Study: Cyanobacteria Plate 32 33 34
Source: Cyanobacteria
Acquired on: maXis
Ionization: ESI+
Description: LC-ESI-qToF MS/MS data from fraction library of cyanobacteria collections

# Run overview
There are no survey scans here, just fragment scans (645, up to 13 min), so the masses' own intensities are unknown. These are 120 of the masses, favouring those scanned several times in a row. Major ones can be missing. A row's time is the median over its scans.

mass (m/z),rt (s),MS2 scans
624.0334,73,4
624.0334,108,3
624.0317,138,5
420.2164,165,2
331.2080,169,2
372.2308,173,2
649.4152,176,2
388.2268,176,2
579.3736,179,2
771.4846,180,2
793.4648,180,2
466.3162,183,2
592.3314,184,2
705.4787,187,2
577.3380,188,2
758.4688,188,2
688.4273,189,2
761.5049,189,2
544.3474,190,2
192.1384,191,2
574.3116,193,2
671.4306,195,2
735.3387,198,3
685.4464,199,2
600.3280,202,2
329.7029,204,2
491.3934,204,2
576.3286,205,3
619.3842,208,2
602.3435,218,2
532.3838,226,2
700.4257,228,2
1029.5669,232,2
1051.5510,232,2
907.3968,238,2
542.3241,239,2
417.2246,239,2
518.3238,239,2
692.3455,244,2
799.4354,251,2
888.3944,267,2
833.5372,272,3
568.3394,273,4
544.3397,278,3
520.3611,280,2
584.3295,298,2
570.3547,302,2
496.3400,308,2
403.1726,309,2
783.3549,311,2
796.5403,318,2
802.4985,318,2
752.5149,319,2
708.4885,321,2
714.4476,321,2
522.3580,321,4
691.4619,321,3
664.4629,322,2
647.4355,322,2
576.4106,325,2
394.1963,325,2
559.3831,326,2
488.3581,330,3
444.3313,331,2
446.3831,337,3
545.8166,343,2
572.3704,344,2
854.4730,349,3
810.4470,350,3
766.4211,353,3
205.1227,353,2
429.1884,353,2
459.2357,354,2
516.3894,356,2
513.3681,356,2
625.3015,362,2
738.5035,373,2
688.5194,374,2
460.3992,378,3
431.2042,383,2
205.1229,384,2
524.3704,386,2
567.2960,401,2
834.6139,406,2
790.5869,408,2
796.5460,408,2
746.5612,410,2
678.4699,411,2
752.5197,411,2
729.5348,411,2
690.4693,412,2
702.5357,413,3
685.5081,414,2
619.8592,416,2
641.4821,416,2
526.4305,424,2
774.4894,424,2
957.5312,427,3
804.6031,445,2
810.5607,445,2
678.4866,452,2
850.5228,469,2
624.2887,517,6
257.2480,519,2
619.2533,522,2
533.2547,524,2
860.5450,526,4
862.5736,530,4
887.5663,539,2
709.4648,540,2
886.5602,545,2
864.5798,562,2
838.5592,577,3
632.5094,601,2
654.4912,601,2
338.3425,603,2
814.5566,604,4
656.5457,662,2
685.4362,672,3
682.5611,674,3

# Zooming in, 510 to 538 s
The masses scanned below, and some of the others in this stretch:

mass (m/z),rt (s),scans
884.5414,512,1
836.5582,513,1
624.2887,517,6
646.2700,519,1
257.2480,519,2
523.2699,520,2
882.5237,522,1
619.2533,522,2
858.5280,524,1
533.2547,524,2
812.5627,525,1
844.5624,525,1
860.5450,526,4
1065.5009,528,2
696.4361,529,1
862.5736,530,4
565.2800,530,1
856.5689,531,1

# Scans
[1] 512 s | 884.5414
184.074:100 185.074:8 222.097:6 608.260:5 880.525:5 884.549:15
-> Tentatively CCC=CCC=CCC=CCC=CCC=CCC=CCCC(=O)OCC(COP(=O)([O-])OCC[N+](C)(C)C)OC(=O)CCCC=CCC1C(O)CC(=O)C1C=CC(O)CCCCC or a related isomer (C50H80NO11P, [M+H-H2O]+). Estimated probability 0.51.
Peak assignments: m/z 884.549 C50H79NO10P+ (precursor); m/z 608.260 C30H43NO10P+; m/z 222.097 C8H16NO6+; m/z 184.074 C5H15NO4P+

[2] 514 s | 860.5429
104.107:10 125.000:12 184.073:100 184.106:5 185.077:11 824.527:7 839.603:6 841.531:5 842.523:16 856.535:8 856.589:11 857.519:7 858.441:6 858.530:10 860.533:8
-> Likely the lipid PC 40:9;O2 (C48H78NO10P, [M+H]+). A better scan would help confirm this. Estimated probability 0.71.
Peak assignments: m/z 824.527 C48H75NO8P+ (2 H2O lost); m/z 184.073 C5H15NO4P+; m/z 125.000 C2H6O4P+; m/z 104.107 C5H14NO+

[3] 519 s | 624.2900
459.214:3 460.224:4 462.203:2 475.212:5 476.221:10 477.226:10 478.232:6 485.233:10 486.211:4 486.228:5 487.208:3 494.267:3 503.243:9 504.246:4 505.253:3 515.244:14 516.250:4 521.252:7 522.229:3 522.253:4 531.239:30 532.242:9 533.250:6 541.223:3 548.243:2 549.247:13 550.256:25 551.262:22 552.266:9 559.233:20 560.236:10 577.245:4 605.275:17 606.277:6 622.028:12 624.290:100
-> Best formula C35H35F2N7O2 as [M+H]+; not identified further.
Peak assignments: m/z 624.290 C35H36F2N7O2+ (precursor); m/z 605.275 C35H33F2N7O+•; m/z 551.262 C34H33F2N4O+ (CH3N3O lost); m/z 550.256 C32H30F2N7+ (C3H6O2 lost); m/z 549.247 C34H31F2N4O+ (CH5N3O lost); m/z 531.239 C34H29F2N4+ (CH7N3O2 lost); m/z 515.244 C33H31N4O2+; m/z 503.243 C32H31N4O2+

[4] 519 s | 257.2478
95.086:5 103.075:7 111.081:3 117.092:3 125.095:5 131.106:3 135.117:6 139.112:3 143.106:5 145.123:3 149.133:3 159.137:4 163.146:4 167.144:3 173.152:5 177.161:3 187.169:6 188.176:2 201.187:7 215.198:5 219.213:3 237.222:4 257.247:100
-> Ion formula probably C16H33O2+.

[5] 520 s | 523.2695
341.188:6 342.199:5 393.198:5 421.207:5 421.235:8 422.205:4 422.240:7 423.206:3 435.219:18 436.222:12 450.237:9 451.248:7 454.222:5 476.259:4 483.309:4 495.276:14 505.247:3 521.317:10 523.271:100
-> Ion C32H35N4O3+, likely [M+H]+ of C32H34N4O3; structure open. Estimated probability 0.82. Likely class: Tetrapyrroles and derivatives. A better scan would help confirm this.
Peak assignments: m/z 523.271 C32H35N4O3+ (precursor); m/z 495.276 C31H35N4O2+ (CO lost); m/z 476.259 C31H32N4O+•; m/z 451.248 C29H31N4O+ (C3H4O2 lost); m/z 435.219 C28H27N4O+ (C4H8O2 lost); m/z 423.206 C28H27N2O2+; m/z 421.235 C25H31N3O3+•; m/z 421.207 C29H27NO2+•; m/z 393.198 C27H25N2O+; m/z 341.188 C20H25N2O3+

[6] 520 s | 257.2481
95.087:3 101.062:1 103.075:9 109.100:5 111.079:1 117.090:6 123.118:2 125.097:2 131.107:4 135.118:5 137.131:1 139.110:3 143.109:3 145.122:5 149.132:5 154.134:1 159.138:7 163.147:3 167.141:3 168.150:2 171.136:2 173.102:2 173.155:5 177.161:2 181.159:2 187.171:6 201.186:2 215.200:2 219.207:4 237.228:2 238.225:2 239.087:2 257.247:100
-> Ion formula probably C16H33O2+.

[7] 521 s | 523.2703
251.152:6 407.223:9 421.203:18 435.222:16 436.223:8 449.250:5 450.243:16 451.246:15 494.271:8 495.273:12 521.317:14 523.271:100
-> Ion C32H35N4O3+, likely [M+H]+ of C32H34N4O3; structure open. Estimated probability 0.83. Likely class: Tetrapyrroles and derivatives.
Peak assignments: m/z 523.271 C32H35N4O3+ (precursor); m/z 494.271 C31H34N4O2+•; m/z 450.243 C31H32NO2+ (CH3N3O lost); m/z 435.222 C28H27N4O+ (C4H8O2 lost); m/z 421.203 C27H25N4O+; m/z 407.223 C27H27N4+; m/z 251.152 C12H19N4O2+

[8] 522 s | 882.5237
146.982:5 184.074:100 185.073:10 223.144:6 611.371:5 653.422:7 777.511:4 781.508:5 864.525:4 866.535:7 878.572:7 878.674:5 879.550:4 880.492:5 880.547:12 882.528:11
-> Appears at about the same time as scan 2, and the two masses fit one molecule, C48H78NO10P, as [M+H]+ there and [M+Na]+ here. That would make the ion C48H78NNaO10P+.
Peak assignments: m/z 882.528 C48H78NNaO10P+ (precursor); m/z 146.982 C2H5NaO4P+

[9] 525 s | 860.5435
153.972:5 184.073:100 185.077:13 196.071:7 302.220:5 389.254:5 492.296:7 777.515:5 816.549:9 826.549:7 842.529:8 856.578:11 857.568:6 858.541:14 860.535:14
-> Likely the lipid PC 40:9;O2 (C48H78NO10P, [M+H]+). Estimated probability 0.79.
Peak assignments: m/z 389.254 C20H37O7+; m/z 184.073 C5H15NO4P+

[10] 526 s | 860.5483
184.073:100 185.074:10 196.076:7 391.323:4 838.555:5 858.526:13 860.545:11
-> Ion formula probably C48H79NO10P+. A better scan would help confirm this. Estimated probability 0.77.
Peak assignments: m/z 860.545 C48H79NO10P+ (precursor); m/z 391.323 C25H43O3+; m/z 196.076 C13H10NO+; m/z 184.073 C5H15NO4P+

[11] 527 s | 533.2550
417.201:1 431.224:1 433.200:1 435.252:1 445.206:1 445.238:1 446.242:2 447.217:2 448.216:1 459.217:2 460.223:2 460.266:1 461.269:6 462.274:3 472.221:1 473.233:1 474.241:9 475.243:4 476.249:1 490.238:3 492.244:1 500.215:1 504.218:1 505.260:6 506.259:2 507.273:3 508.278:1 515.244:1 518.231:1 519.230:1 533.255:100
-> Ion formula probably C33H33N4O3+. A better scan would help confirm this. Estimated probability 0.60.
Peak assignments: m/z 533.255 C33H33N4O3+ (precursor); m/z 518.231 C32H30N4O3+•; m/z 515.244 C33H31N4O2+ (H2O lost); m/z 505.260 C32H33N4O2+ (CO lost); m/z 474.241 C31H30N4O+•; m/z 473.233 C31H29N4O+ (C2H4O2 lost); m/z 461.269 C31H33N4+ (C2O3 lost); m/z 459.217 C30H27N4O+ (C3H6O2 lost); m/z 447.217 C29H27N4O+ (C4H6O2 lost); m/z 445.206 C29H25N4O+ (C4H8O2 lost); m/z 431.224 C29H27N4+

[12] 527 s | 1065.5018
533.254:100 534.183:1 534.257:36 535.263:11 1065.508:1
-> Ion formula probably C66H65N8O6+. This ion alone may not settle the call. Some main peaks are unassigned, so the spectrum may be mixed.

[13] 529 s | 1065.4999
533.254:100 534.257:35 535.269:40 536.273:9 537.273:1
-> Ion formula probably C66H65N8O6+. This ion alone may not settle the call. Some main peaks are unassigned, so the spectrum may be mixed.

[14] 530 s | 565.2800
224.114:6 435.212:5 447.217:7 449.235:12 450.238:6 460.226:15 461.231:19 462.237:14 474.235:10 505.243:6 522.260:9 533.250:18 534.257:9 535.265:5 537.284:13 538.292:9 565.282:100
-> Ion C34H37N4O4+, likely [M+H]+ of C34H36N4O4; structure open. Estimated probability 0.84. Likely class: Tetrapyrroles and derivatives. A better scan would help confirm this.
Structure candidates for C34H36N4O4 [M+H]+, most likely first: C=Cc1c2[nH]c(c1C)C=C1NC(=C3c4[nH]c(c(C)c4C(=O)C3C(=O)OC)C=c3[nH]c(c(C=O)c3CC)=C2)C(CC)C1C: 10%; C=Cc1c2[nH]c(c1C)C=C1NC(=C3c4[nH]c(c(C)c4C(=O)C3C(=O)OC)C=c3[nH]c(c(C)c3C)=C2)C(CCC=O)C1C: 4%; Aristophyll B, C=CC1=C(C)c2cc3[nH]c(cc4nc(cc5[nH]c(cc1n2)c(C)c5CC)C(C)=C4C(=O)OC)c(CCC(=O)OC)c3C: 4%; none of these: 82%
Peak assignments: m/z 565.282 C34H37N4O4+ (precursor); m/z 537.284 C33H37N4O3+ (CO lost); m/z 474.235 C32H30N2O2+•; m/z 461.231 C27H31N3O4+•; m/z 450.238 C26H32N3O4+; m/z 449.235 C29H29N4O+; m/z 447.217 C29H27N4O+

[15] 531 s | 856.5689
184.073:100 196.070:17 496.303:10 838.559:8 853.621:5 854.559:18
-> Ion C46H83NO11P+, likely [M+H]+ of C46H82NO11P; structure open. Estimated probability 0.81.
Peak assignments: m/z 838.559 C46H81NO10P+ (H2O lost); m/z 496.303 C23H47NO8P+; m/z 184.073 C5H15NO4P+

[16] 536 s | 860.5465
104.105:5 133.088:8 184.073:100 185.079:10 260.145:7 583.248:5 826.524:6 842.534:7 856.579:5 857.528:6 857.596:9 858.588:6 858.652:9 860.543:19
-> Ion C48H79NO10P+, likely [M+H]+ of C48H78NO10P; structure open. Estimated probability 0.72. Likely class: Glycerophospholipids.
Peak assignments: m/z 860.543 C48H79NO10P+ (precursor); m/z 842.534 C48H77NO9P+ (H2O lost); m/z 260.145 C19H18N+; m/z 184.073 C5H15NO4P+

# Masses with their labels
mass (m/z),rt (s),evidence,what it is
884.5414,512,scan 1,"tentatively CCC=CCC=CCC=CCC=CCC=CCC=CCCC(=O)OCC(COP(=O)([O-])OCC[N+](C)(C)C)OC(=O)CCCC=CCC1C(O)CC(=O)C1C=CC(O)CCCCC or an isomer, C50H80NO11P [M+H-H2O]+"
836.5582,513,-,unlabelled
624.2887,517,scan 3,probably C35H35F2N7O2 [M+H]+
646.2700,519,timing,probably [M+Na]+ of the molecule that gives 624.2887 (C35H35F2N7O2)
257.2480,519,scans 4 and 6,tentatively C16H33O2+
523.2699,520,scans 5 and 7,probably C32H34N4O3 [M+H]+
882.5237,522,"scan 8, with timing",probably [M+Na]+ of the molecule that gives 860.5450 (likely PC 40:9;O2)
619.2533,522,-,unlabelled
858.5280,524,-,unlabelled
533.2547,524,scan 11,tentatively C33H33N4O3+
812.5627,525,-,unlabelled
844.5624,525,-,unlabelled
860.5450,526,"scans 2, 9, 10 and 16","likely PC 40:9;O2, C48H78NO10P [M+H]+"
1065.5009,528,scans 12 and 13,tentatively C66H65N8O6+ (the spectrum may be mixed)
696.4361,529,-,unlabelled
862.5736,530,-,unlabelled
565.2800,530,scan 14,probably C34H36N4O4 [M+H]+
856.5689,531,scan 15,probably C46H82NO11P [M+H]+

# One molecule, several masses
- At 517 s, 2 masses probably come from one molecule, C35H35F2N7O2: 624.2887 [M+H]+ and 646.2700 [M+Na]+.
- At 526 s, 2 masses probably come from one molecule, likely PC 40:9;O2 (C48H78NO10P): 860.5450 [M+H]+ and 882.5237 [M+Na]+.